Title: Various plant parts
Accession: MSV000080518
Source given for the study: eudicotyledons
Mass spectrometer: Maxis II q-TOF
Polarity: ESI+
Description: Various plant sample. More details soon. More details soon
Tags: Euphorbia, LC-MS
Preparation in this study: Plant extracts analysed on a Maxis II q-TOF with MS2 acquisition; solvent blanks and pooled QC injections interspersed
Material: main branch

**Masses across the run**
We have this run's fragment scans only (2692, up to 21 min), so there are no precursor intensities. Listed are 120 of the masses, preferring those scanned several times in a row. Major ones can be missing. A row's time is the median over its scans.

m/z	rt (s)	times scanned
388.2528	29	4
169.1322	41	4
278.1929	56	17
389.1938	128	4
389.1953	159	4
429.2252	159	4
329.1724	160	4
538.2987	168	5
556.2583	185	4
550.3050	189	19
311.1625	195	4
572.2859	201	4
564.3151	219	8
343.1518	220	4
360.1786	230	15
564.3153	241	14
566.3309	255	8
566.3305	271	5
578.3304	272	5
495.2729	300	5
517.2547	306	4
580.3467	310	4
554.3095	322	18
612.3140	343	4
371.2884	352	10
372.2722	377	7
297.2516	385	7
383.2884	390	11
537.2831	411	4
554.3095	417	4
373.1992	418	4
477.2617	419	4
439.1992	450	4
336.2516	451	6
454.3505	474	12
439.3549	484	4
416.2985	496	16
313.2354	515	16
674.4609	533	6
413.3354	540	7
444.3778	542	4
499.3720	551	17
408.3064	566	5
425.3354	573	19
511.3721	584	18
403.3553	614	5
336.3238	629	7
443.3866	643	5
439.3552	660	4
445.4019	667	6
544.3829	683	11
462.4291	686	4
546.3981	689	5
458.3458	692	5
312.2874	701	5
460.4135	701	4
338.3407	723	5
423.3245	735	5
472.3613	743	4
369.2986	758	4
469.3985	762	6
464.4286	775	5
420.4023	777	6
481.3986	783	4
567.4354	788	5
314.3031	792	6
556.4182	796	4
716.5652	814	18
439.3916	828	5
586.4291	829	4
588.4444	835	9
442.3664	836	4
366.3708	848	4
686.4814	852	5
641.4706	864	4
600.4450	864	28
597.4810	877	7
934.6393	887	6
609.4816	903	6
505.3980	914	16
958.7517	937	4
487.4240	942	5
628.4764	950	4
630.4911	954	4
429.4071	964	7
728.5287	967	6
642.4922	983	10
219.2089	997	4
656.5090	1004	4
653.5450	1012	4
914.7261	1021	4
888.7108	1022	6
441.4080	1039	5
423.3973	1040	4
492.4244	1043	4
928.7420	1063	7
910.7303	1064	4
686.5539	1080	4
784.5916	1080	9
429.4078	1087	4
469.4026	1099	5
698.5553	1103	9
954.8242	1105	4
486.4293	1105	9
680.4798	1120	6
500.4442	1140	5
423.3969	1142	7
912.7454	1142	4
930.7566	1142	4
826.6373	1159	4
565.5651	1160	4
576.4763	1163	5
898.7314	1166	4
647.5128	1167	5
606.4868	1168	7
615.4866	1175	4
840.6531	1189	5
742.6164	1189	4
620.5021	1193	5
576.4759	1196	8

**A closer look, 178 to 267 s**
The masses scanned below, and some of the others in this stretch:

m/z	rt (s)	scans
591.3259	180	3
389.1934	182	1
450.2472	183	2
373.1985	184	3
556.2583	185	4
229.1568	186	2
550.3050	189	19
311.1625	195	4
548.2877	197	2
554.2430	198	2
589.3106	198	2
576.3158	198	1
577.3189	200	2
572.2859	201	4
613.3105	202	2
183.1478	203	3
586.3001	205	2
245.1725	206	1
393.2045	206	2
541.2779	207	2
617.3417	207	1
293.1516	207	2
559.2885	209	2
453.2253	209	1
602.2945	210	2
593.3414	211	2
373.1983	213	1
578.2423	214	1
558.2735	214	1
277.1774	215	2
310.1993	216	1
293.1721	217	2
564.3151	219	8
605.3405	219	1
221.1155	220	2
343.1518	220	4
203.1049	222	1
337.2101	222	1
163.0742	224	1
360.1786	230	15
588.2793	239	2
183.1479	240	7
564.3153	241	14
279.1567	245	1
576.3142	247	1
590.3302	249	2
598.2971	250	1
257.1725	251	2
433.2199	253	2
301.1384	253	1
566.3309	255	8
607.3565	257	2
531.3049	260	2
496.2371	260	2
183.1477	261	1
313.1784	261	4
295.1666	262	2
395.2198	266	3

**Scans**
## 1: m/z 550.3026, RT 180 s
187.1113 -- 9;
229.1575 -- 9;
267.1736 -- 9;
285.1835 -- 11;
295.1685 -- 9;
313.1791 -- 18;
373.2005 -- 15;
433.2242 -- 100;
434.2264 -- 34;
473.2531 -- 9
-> Ion formula C29H44NO9+; adduct and structure open. (p = 1.00). Class: Prenol lipids.
Peaks:
  m/z 473.2531 C27H37O7+ (loss of C2H7NO2)
  m/z 373.2005 C22H29O5+
  m/z 313.1791 C20H25O3+
  m/z 295.1685 C20H23O2+
  m/z 285.1835 C19H25O2+
  m/z 267.1736 C19H23O+
  m/z 229.1575 C16H21O+
  m/z 187.1113 C13H15O+

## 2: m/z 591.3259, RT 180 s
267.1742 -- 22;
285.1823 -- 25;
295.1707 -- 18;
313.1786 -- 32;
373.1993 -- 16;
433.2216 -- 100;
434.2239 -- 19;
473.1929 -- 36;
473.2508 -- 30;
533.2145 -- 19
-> Ion formula C31H47N2O9+; adduct and structure open. This ion alone may not settle the call. (p = 0.95).
Peaks:
  m/z 295.1707 C20H23O2+
  m/z 267.1742 C19H23O+

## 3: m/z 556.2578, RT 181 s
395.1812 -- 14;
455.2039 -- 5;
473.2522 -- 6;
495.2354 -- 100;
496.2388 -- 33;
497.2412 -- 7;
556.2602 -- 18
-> Tentative formulas, best first: C27H42NO9S+ 0.09. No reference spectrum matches.

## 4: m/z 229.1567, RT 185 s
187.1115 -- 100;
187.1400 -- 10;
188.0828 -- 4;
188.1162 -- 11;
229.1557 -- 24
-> Tentative formulas, best first: C16H21O+ 0.28. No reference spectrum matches.

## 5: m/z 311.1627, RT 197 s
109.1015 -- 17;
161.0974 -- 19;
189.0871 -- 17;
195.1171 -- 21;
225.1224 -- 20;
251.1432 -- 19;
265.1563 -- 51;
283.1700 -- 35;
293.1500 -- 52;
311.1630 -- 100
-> Ion formula C20H23O3+; adduct and structure open. (p = 0.95).
Peaks:
  m/z 311.1630 precursor
  m/z 293.1500 C20H21O2+ (loss of H2O)
  m/z 283.1700 C19H23O2+ (loss of CO)
  m/z 265.1563 C19H21O+ (loss of CH2O2)
  m/z 251.1432 C18H19O+ (loss of C2H4O2)
  m/z 195.1171 C15H15+
  m/z 161.0974 C11H13O+
  m/z 109.1015 C8H13+

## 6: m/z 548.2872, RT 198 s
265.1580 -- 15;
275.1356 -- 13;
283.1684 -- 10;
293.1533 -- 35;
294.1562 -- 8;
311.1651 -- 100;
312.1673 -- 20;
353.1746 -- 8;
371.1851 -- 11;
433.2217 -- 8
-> Ion C29H42NO9+, likely [M+NH4]+ of C29H38O9; structure open. (p = 0.89). Class: Prenol lipids. This scan alone may not settle the call.
Peaks:
  m/z 433.2217 C24H33O7+
  m/z 371.1851 C22H27O5+
  m/z 353.1746 C22H25O4+
  m/z 311.1651 C20H23O3+
  m/z 293.1533 C20H21O2+
  m/z 283.1684 C19H23O2+
  m/z 265.1580 C19H21O+

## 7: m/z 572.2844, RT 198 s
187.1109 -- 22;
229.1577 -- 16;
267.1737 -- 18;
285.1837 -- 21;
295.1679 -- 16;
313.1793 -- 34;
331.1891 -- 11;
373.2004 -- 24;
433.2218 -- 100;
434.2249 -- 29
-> Ion C31H42NO9+, likely [M+NH4]+ of C31H38O9; structure open. (p = 0.99).
Peaks:
  m/z 433.2218 C24H33O7+
  m/z 373.2004 C22H29O5+
  m/z 331.1891 C20H27O4+
  m/z 313.1793 C20H25O3+
  m/z 295.1679 C20H23O2+
  m/z 285.1837 C19H25O2+
  m/z 267.1737 C19H23O+
  m/z 229.1577 C16H21O+
  m/z 187.1109 C13H15O+

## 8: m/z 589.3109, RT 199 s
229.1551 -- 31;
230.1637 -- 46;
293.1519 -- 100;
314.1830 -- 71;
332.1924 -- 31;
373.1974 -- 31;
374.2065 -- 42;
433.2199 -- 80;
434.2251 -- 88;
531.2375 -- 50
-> Ion formula C31H45N2O9+; adduct and structure open. This ion alone may not settle the call. (p = 0.91).
Peaks:
  m/z 531.2375 C27H35N2O9+ (loss of C4H10)
  m/z 229.1551 C11H21N2O3+

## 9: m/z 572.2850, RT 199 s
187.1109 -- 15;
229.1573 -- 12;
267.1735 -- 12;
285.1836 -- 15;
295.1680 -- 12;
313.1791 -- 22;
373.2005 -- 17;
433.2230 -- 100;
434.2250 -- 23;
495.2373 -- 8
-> Ion C31H42NO9+, likely [M+NH4]+ of C31H38O9; structure open. (p = 0.99).
Peaks:
  m/z 495.2373 C29H35O7+ (loss of C2H7NO2)
  m/z 433.2230 C24H33O7+
  m/z 373.2005 C22H29O5+
  m/z 313.1791 C20H25O3+
  m/z 295.1680 C20H23O2+
  m/z 285.1836 C19H25O2+
  m/z 267.1735 C19H23O+
  m/z 229.1573 C16H21O+
  m/z 187.1109 C13H15O+

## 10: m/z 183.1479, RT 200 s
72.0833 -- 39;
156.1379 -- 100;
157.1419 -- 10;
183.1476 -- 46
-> Ion C10H19N2O+, likely [M+H]+ of C10H18N2O; structure open. (p = 0.99).
Chance of each structure:
  N-(1-cyano-2-methylpropyl)-3-methylbutanamide, CC(C)CC(=O)NC(C#N)C(C)C as [M+H]+, p=0.08
  Valrocemide, CCCC(CCC)C(=O)NCC(N)=O as [M+H-H2O]+, p=0.04
  N-(1-cyano-2-methylpropyl)-2,2-dimethylpropanamide, CC(C)C(C#N)NC(=O)C(C)(C)C as [M+H]+, p=0.04
  none of these, p=0.84
Peaks:
  m/z 183.1476 precursor
  m/z 156.1379 C9H18NO+ (loss of HCN)

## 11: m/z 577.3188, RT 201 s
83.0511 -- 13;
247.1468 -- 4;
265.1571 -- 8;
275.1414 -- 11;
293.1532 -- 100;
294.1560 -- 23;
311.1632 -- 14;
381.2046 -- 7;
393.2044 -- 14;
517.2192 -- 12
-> Ion C31H46NO9+, likely [M+NH4]+ of C31H42O9; structure open. (p = 0.88) Class: Prenol lipids. The selected precursor is its M+1 isotope peak.

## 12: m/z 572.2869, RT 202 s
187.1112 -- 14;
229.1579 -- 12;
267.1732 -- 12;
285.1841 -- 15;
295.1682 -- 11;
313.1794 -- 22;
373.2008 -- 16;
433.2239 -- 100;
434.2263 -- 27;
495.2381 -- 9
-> Ion formula C31H42NO9+; adduct and structure open. (p = 1.00).
Peaks:
  m/z 495.2381 C29H35O7+ (loss of C2H7NO2)
  m/z 373.2008 C22H29O5+
  m/z 313.1794 C20H25O3+
  m/z 295.1682 C20H23O2+
  m/z 285.1841 C19H25O2+
  m/z 267.1732 C19H23O+
  m/z 229.1579 C16H21O+
  m/z 187.1112 C13H15O+

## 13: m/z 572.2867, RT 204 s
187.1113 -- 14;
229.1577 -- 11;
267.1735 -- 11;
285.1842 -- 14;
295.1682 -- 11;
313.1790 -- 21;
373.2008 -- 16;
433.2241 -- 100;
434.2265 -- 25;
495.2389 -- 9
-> Ion formula C31H42NO9+; adduct and structure open. (p = 1.00).
Peaks:
  m/z 495.2389 C29H35O7+ (loss of C2H7NO2)
  m/z 373.2008 C22H29O5+
  m/z 313.1790 C20H25O3+
  m/z 295.1682 C20H23O2+
  m/z 285.1842 C19H25O2+
  m/z 267.1735 C19H23O+
  m/z 229.1577 C16H21O+
  m/z 187.1113 C13H15O+

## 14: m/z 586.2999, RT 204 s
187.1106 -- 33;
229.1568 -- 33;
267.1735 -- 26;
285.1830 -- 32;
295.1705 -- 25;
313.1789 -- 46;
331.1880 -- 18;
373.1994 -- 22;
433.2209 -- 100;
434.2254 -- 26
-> Ion C32H44NO9+, likely [M+NH4]+ of C32H40O9; structure open. (p = 0.97).
Peaks:
  m/z 433.2209 C24H33O7+
  m/z 373.1994 C22H29O5+
  m/z 331.1880 C20H27O4+
  m/z 313.1789 C20H25O3+
  m/z 295.1705 C20H23O2+
  m/z 285.1830 C19H25O2+
  m/z 267.1735 C19H23O+
  m/z 229.1568 C16H21O+
  m/z 187.1106 C13H15O+

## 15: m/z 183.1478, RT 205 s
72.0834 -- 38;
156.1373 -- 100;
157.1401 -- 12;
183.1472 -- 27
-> Ion C10H19N2O+, likely [M+H]+ of C10H18N2O; structure open. (p = 0.99).
Chance of each structure:
  N-(1-cyano-2-methylpropyl)-3-methylbutanamide, CC(C)CC(=O)NC(C#N)C(C)C as [M+H]+, p=0.08
  Valrocemide, CCCC(CCC)C(=O)NCC(N)=O as [M+H-H2O]+, p=0.04
  N-(1-cyano-2-methylpropyl)-2,2-dimethylpropanamide, CC(C)C(C#N)NC(=O)C(C)(C)C as [M+H]+, p=0.04
  none of these, p=0.84
Peaks:
  m/z 183.1472 precursor
  m/z 156.1373 C9H18NO+ (loss of HCN)

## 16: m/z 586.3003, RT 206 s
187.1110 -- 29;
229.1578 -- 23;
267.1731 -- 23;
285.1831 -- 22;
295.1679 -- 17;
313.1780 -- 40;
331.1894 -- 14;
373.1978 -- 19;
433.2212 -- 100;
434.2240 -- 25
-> Ion C32H44NO9+, likely [M+NH4]+ of C32H40O9; structure open. (p = 0.97).
Peaks:
  m/z 433.2212 C24H33O7+
  m/z 373.1978 C22H29O5+
  m/z 331.1894 C20H27O4+
  m/z 313.1780 C20H25O3+
  m/z 295.1679 C20H23O2+
  m/z 285.1831 C19H25O2+
  m/z 267.1731 C19H23O+
  m/z 229.1578 C16H21O+
  m/z 187.1110 C13H15O+

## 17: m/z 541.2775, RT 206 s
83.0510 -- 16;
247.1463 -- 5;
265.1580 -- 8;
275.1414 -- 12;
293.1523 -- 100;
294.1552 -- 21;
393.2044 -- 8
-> Best ion formula, uncertain: C31H41O8+. (p = 0.70).
Chance of each structure:
  CC=C(C)C(=O)OCC1(C)C2C3C=C(COC(C)=O)CC4(O)C(=O)C(C)=CC4C3(O)C(C)CC21OC(=O)C(C)C as [M+H-H2O]+, p=0.09
  CC=C(C)C(=O)OC12CC(C)C3(O)C(C=C(COC(C)=O)CC4(O)C(=O)C(C)=CC43)C1C2(C)COC(=O)C(C)C as [M+H-H2O]+, p=0.06
  CC=C(C)C(=O)OCC1(C)C2C3C=C(COC(C)=O)C=C4C(=O)C(C)=CC4C3(O)C(C)CC21OC(=O)C(C)C as [M+H]+ (in silico), p=0.04
  none of these, p=0.81
Peaks:
  m/z 393.2044 C25H29O4+
  m/z 293.1523 C20H21O2+
  m/z 275.1414 C20H19O+
  m/z 265.1580 C19H21O+
  m/z 247.1463 C19H19+

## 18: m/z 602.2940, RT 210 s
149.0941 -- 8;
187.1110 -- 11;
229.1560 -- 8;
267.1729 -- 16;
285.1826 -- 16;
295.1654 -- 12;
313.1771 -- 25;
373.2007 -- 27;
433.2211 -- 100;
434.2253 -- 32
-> Tentative formulas, best first: C30H45NNaO10+ 0.10. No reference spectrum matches.

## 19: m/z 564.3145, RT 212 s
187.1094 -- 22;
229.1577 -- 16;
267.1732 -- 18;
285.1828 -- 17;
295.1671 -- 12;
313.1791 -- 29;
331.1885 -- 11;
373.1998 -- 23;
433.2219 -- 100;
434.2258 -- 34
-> Ion C30H46NO9+, likely [M+NH4]+ of C30H42O9; structure open. (p = 0.96). Class: Prenol lipids.
Chance of each structure for C30H42O9 [M+NH4]+:
  CC=C(C)C(=O)OC1C(C)=CC23OC2(CC(C)C3OC(C)=O)C(=O)C(C)C(OC(C)=O)C2C(C1OC)C2(C)C, p=0.15
  none of these, p=0.85
Peaks:
  m/z 433.2219 C24H33O7+
  m/z 373.1998 C22H29O5+
  m/z 331.1885 C20H27O4+
  m/z 313.1791 C20H25O3+
  m/z 295.1671 C20H23O2+
  m/z 285.1828 C19H25O2+
  m/z 267.1732 C19H23O+
  m/z 229.1577 C16H21O+
  m/z 187.1094 C13H15O+

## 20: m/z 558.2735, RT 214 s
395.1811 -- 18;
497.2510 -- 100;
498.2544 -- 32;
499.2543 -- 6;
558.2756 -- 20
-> Tentative formulas, best first: C27H44NO9S+ 0.12. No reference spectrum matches.

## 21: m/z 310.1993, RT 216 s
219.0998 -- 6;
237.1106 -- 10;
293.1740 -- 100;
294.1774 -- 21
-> Ion C17H28NO4+, likely [M+NH4]+ of C17H24O4; structure open. (p = 0.96).
Peaks:
  m/z 293.1740 C17H25O4+ (loss of NH3)
  m/z 237.1106 C13H17O4+ (loss of C4H11N)

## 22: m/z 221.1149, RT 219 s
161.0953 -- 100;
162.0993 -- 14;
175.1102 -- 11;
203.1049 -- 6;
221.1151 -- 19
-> Ion formula C13H17O3+; adduct and structure open. (p = 1.00).
Peaks:
  m/z 221.1151 precursor
  m/z 203.1049 C13H15O2+ (loss of H2O)
  m/z 175.1102 C12H15O+ (loss of CH2O2)
  m/z 161.0953 C11H13O+ (loss of C2H4O2)

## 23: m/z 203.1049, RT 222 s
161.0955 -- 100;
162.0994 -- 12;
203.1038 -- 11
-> Ion formula C13H15O2+; adduct and structure open. (p = 0.98).
Peaks:
  m/z 203.1038 precursor
  m/z 161.0955 C11H13O+ (loss of C2H2O)

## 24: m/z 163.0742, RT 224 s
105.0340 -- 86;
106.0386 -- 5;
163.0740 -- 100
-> Ion formula C10H11O2+; adduct and structure open. Possibly formed in the source. (p = 1.00).
Peaks:
  m/z 163.0740 precursor
  m/z 105.0340 C7H5O+ (loss of C3H6O)

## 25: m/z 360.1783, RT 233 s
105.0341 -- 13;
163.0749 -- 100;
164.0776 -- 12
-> [M+NH4]+ of C20H22O5; best candidate, uncertain: Di(propylene glycol) dibenzoate, CC(COCC(C)OC(=O)c1ccccc1)OC(=O)c1ccccc1. (p = 0.63). Class: Benzene and substituted derivatives.
Chance of each structure for C20H22O5 [M+NH4]+:
  Di(propylene glycol) dibenzoate, CC(COCC(C)OC(=O)c1ccccc1)OC(=O)c1ccccc1, p=0.63
  2-(2-benzoyloxypropoxy)propyl benzoate, CC(COC(=O)c1ccccc1)OCC(C)OC(=O)c1ccccc1, p=0.14
  2-(1-benzoyloxypropan-2-yloxy)propyl benzoate, CC(COC(=O)c1ccccc1)OC(C)COC(=O)c1ccccc1, p=0.06
  3-(3-benzoyloxypropoxy)propyl benzoate, O=C(OCCCOCCCOC(=O)c1ccccc1)c1ccccc1, p=0.04
  none of these, p=0.13
Peaks:
  m/z 163.0749 C10H11O2+
  m/z 105.0341 C7H5O+

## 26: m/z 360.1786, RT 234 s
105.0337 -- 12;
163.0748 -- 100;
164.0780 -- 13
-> [M+NH4]+ of C20H22O5; best candidate, uncertain: Di(propylene glycol) dibenzoate, CC(COCC(C)OC(=O)c1ccccc1)OC(=O)c1ccccc1. (p = 0.63). Class: Benzene and substituted derivatives.
Chance of each structure for C20H22O5 [M+NH4]+:
  Di(propylene glycol) dibenzoate, CC(COCC(C)OC(=O)c1ccccc1)OC(=O)c1ccccc1, p=0.63
  2-(2-benzoyloxypropoxy)propyl benzoate, CC(COC(=O)c1ccccc1)OCC(C)OC(=O)c1ccccc1, p=0.14
  2-(1-benzoyloxypropan-2-yloxy)propyl benzoate, CC(COC(=O)c1ccccc1)OC(C)COC(=O)c1ccccc1, p=0.06
  3-(3-benzoyloxypropoxy)propyl benzoate, O=C(OCCCOCCCOC(=O)c1ccccc1)c1ccccc1, p=0.04
  none of these, p=0.13
Peaks:
  m/z 163.0748 C10H11O2+
  m/z 105.0337 C7H5O+

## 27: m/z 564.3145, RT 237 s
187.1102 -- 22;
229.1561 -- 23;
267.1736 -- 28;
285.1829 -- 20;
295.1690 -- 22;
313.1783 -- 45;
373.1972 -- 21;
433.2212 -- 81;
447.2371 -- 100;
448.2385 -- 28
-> Ion C30H46NO9+, likely [M+NH4]+ of C30H42O9; structure open. (p = 0.97). Class: Prenol lipids.
Chance of each structure for C30H42O9 [M+NH4]+:
  CC=C(C)C(=O)OC1C(C)=CC23OC2(CC(C)C3OC(C)=O)C(=O)C(C)C(OC(C)=O)C2C(C1OC)C2(C)C, p=0.15
  none of these, p=0.85
Peaks:
  m/z 447.2371 C25H35O7+
  m/z 433.2212 C24H33O7+
  m/z 373.1972 C22H29O5+
  m/z 313.1783 C20H25O3+
  m/z 295.1690 C20H23O2+
  m/z 285.1829 C19H25O2+
  m/z 267.1736 C19H23O+
  m/z 229.1561 C16H21O+
  m/z 187.1102 C13H15O+

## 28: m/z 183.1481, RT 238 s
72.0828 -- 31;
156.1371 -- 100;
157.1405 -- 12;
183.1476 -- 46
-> Ion C10H19N2O+, likely [M+H]+ of C10H18N2O; structure open. This scan alone may not settle the call. (p = 0.92).
Peaks:
  m/z 183.1476 precursor
  m/z 156.1371 C9H18NO+ (loss of HCN)

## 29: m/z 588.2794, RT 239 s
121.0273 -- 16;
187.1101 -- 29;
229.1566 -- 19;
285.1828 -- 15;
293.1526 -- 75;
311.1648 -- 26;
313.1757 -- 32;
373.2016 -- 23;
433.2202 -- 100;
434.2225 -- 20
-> Ion C31H42NO10+, likely [M+NH4]+ of C31H38O10; structure open. (p = 0.72).
Peaks:
  m/z 433.2202 C24H33O7+
  m/z 373.2016 C22H29O5+
  m/z 313.1757 C20H25O3+
  m/z 311.1648 C20H23O3+
  m/z 293.1526 C20H21O2+
  m/z 285.1828 C19H25O2+
  m/z 229.1566 C16H21O+
  m/z 187.1101 C13H15O+
  m/z 121.0273 C7H5O2+

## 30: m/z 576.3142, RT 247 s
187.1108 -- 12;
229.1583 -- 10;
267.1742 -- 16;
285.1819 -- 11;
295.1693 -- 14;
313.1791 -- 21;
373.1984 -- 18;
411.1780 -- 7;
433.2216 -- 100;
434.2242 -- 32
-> Tentative formulas, best first: C31H46NO9+ 0.15. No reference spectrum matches.

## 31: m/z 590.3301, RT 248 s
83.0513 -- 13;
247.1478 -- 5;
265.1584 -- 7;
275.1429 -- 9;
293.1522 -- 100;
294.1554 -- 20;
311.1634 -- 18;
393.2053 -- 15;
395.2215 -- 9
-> Ion C32H48NO9+, likely [M+NH4]+ of C32H44O9; structure open. (p = 0.94). Class: Prenol lipids.
Peaks:
  m/z 395.2215 C25H31O4+
  m/z 311.1634 C20H23O3+
  m/z 293.1522 C20H21O2+
  m/z 275.1429 C20H19O+
  m/z 265.1584 C19H21O+
  m/z 247.1478 C19H19+

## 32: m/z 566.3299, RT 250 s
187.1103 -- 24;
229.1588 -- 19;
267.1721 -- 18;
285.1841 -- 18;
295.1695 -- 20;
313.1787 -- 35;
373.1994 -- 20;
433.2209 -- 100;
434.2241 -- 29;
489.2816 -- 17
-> Ion C30H48NO9+, likely [M+NH4]+ of C30H44O9; structure open. (p = 0.96). Class: Prenol lipids.
Peaks:
  m/z 489.2816 C28H41O7+ (loss of C2H7NO2)
  m/z 433.2209 C24H33O7+
  m/z 373.1994 C22H29O5+
  m/z 313.1787 C20H25O3+
  m/z 295.1695 C20H23O2+
  m/z 285.1841 C19H25O2+
  m/z 267.1721 C19H23O+
  m/z 229.1588 C16H21O+
  m/z 187.1103 C13H15O+

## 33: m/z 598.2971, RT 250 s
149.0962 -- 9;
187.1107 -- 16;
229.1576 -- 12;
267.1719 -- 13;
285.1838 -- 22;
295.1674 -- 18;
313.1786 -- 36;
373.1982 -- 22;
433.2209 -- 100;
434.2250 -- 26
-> Ion C33H44NO9+, likely [M+NH4]+ of C33H40O9; structure open. This scan alone may not settle the call. (p = 0.87).
Peaks:
  m/z 433.2209 C24H33O7+
  m/z 373.1982 C22H29O5+
  m/z 313.1786 C20H25O3+
  m/z 295.1674 C20H23O2+
  m/z 285.1838 C19H25O2+
  m/z 267.1719 C19H23O+
  m/z 229.1576 C16H21O+
  m/z 187.1107 C13H15O+
  m/z 149.0962 C10H13O+

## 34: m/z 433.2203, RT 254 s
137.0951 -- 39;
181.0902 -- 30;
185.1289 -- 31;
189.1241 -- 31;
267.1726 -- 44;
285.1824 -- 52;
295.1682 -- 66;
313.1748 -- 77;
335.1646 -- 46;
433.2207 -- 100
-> Ion formula C24H33O7+; adduct and structure open. This scan alone may not settle the call. Much of the strong signal is not assigned to this ion.

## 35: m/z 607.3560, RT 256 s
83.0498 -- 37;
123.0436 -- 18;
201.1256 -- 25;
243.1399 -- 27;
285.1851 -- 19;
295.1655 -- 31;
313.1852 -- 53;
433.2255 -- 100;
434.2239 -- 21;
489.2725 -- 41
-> Best ion formula, uncertain: C32H51N2O9+. This ion alone may not settle the call. (p = 0.55).
Peaks:
  m/z 489.2725 C30H37N2O4+
  m/z 433.2255 C24H33O7+
  m/z 313.1852 C13H29O8+
  m/z 285.1851 C19H25O2+
  m/z 243.1399 C16H19O2+
  m/z 201.1256 C14H17O+
  m/z 123.0436 C7H7O2+
  m/z 83.0498 C5H7O+

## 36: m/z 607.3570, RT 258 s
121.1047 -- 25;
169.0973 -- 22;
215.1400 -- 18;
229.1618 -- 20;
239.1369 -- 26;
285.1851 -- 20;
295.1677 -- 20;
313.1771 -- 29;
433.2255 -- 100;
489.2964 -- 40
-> Best ion formula, uncertain: C32H51N2O9+. This ion alone may not settle the call. (p = 0.55).
Peaks:
  m/z 489.2964 C27H41N2O6+
  m/z 433.2255 C24H33O7+
  m/z 285.1851 C19H25O2+
  m/z 239.1369 C12H19N2O3+
  m/z 215.1400 C10H19N2O3+
  m/z 169.0973 C8H13N2O2+

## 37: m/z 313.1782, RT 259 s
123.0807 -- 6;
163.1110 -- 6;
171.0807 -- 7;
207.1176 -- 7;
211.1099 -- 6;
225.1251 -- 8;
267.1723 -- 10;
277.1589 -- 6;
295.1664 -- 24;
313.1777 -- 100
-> Best ion formula, uncertain: C20H25O3+. This scan alone may not settle the call. (p = 0.71).
Peaks:
  m/z 313.1777 precursor
  m/z 295.1664 C20H23O2+ (loss of H2O)
  m/z 277.1589 C20H21O+ (loss of 2 H2O)
  m/z 267.1723 C19H23O+ (loss of CH2O2)
  m/z 225.1251 C16H17O+ (loss of C4H8O2)
  m/z 211.1099 C15H15O+
  m/z 207.1176 C16H15+
  m/z 171.0807 C12H11O+
  m/z 163.1110 C11H15O+
  m/z 123.0807 C8H11O+

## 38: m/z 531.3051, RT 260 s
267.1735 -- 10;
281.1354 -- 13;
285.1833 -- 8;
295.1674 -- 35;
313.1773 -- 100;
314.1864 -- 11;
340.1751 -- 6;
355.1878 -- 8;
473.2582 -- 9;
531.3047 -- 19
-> Best ion formula, uncertain: C29H43N2O7+. This ion alone may not settle the call. (p = 0.68).
Peaks:
  m/z 531.3047 precursor
  m/z 473.2582 C26H37N2O6+ (loss of C3H6O)
  m/z 340.1751 C17H26NO6+
  m/z 267.1735 C19H23O+

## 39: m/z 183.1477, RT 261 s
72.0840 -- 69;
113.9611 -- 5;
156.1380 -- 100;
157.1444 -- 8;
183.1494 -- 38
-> Ion C10H19N2O+, likely [M+H]+ of C10H18N2O; structure open. This scan alone may not settle the call. (p = 0.91).
Chance of each structure:
  N-(1-cyano-2-methylpropyl)-3-methylbutanamide, CC(C)CC(=O)NC(C#N)C(C)C as [M+H]+, p=0.07
  Valrocemide, CCCC(CCC)C(=O)NCC(N)=O as [M+H-H2O]+, p=0.04
  N-(1-cyano-2-methylpropyl)-2,2-dimethylpropanamide, CC(C)C(C#N)NC(=O)C(C)(C)C as [M+H]+, p=0.03
  none of these, p=0.86
Peaks:
  m/z 183.1494 precursor
  m/z 156.1380 C9H18NO+ (loss of HCN)

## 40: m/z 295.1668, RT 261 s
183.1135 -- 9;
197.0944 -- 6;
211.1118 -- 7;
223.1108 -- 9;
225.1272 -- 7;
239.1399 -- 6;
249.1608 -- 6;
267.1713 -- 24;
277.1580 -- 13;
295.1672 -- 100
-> Best ion formula, uncertain: C20H23O2+. (p = 0.73).
Peaks:
  m/z 295.1672 precursor
  m/z 277.1580 C20H21O+ (loss of H2O)
  m/z 267.1713 C19H23O+ (loss of CO)
  m/z 249.1608 C19H21+ (loss of CH2O2)
  m/z 239.1399 C17H19O+ (loss of C3H4O)
  m/z 225.1272 C16H17O+ (loss of C4H6O)
  m/z 223.1108 C16H15O+ (loss of C4H8O)
  m/z 211.1118 C15H15O+ (loss of C5H8O)
  m/z 197.0944 C14H13O+ (loss of C6H10O)

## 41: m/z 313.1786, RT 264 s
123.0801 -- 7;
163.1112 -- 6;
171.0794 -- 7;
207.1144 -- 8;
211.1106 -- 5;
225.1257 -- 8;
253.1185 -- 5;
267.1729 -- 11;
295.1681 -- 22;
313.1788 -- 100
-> Best ion formula, uncertain: C20H25O3+. (p = 0.76).
Peaks:
  m/z 313.1788 precursor
  m/z 295.1681 C20H23O2+ (loss of H2O)
  m/z 267.1729 C19H23O+ (loss of CH2O2)
  m/z 225.1257 C16H17O+ (loss of C4H8O2)
  m/z 211.1106 C15H15O+
  m/z 207.1144 C16H15+
  m/z 171.0794 C12H11O+
  m/z 163.1112 C11H15O+
  m/z 123.0801 C8H11O+

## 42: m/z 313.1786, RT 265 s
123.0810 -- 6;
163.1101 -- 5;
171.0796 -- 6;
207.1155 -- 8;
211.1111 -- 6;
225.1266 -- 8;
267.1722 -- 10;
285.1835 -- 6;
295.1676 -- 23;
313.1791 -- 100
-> Ion formula C20H25O3+; adduct and structure open. This scan alone may not settle the call. (p = 0.94).
Peaks:
  m/z 313.1791 precursor
  m/z 295.1676 C20H23O2+ (loss of H2O)
  m/z 285.1835 C19H25O2+ (loss of CO)
  m/z 267.1722 C19H23O+ (loss of CH2O2)
  m/z 225.1266 C16H17O+ (loss of C4H8O2)
  m/z 211.1111 C15H15O+
  m/z 207.1155 C16H15+
  m/z 171.0796 C12H11O+
  m/z 163.1101 C11H15O+
  m/z 123.0810 C8H11O+

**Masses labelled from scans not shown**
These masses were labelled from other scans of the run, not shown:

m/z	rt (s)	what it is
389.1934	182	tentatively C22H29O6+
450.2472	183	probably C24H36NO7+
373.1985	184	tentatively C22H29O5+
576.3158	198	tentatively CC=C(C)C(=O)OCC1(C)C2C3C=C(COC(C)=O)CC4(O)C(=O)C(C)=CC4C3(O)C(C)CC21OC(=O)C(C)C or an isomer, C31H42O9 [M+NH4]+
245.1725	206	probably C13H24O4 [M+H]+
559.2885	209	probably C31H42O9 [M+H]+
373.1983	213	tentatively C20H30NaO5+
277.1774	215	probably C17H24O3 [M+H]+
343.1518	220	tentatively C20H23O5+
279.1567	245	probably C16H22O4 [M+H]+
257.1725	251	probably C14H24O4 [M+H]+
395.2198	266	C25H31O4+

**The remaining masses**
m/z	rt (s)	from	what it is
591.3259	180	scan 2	probably C31H47N2O9+
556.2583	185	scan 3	unlabelled
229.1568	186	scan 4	unlabelled
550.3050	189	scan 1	C29H44NO9+
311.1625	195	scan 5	C20H23O3+
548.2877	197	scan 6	probably C29H38O9 [M+NH4]+
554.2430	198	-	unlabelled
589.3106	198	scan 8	probably C31H45N2O9+
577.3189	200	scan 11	perhaps an isotope peak of C31H46NO9+
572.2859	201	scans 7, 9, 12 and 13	probably C31H38O9 [M+NH4]+
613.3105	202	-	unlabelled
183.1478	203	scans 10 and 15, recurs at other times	probably C10H18N2O [M+H]+ (perhaps background, or a peak's tail)
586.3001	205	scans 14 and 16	probably C32H40O9 [M+NH4]+
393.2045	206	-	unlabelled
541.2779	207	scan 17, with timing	probably [M+H-H2O]+ of the molecule that gives 559.2885 (C31H42O9)
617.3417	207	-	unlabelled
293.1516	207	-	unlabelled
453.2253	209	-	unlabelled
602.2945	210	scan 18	unlabelled
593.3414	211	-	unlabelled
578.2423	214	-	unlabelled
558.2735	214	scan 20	unlabelled
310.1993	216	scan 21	probably C17H24O4 [M+NH4]+
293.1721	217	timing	probably [M+H]+ of the molecule that gives 310.1993 (C17H24O4)
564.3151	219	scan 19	probably C30H42O9 [M+NH4]+
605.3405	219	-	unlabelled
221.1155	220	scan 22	C13H17O3+
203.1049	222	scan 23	C13H15O2+
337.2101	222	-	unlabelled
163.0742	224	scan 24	C10H11O2+
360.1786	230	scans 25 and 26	tentatively Di(propylene glycol) dibenzoate, C20H22O5 [M+NH4]+, usually a lab contaminant
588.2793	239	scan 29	probably C31H38O10 [M+NH4]+
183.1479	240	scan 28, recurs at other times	probably C10H18N2O [M+H]+ (perhaps background, or a peak's tail)
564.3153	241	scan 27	probably C30H42O9 [M+NH4]+
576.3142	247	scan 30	unlabelled
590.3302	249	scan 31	probably C32H44O9 [M+NH4]+
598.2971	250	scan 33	probably C33H40O9 [M+NH4]+
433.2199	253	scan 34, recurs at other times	probably C24H33O7+ (the spectrum may be mixed) (perhaps background, or a peak's tail)
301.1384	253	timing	probably [M+2Na-H]+ of the molecule that gives 257.1725 (C14H24O4)
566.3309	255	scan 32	probably C30H44O9 [M+NH4]+
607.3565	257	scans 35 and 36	tentatively C32H51N2O9+
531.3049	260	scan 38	tentatively C29H43N2O7+
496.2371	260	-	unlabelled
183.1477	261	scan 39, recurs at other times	probably C10H18N2O [M+H]+ (perhaps background, or a peak's tail)
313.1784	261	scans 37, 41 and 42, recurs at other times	tentatively C20H25O3+ (perhaps background, or a peak's tail)
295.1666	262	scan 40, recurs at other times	tentatively C20H23O2+ (perhaps background, or a peak's tail)

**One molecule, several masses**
- At 209 s, 2 masses probably come from one molecule, C31H42O9: 559.2885 [M+H]+ and 541.2779 [M+H-H2O]+.
- At 216 s, 2 masses probably come from one molecule, C17H24O4: 310.1993 [M+NH4]+ and 293.1721 [M+H]+.
- At 251 s, 2 masses probably come from one molecule, C14H24O4: 257.1725 [M+H]+ and 301.1384 [M+2Na-H]+.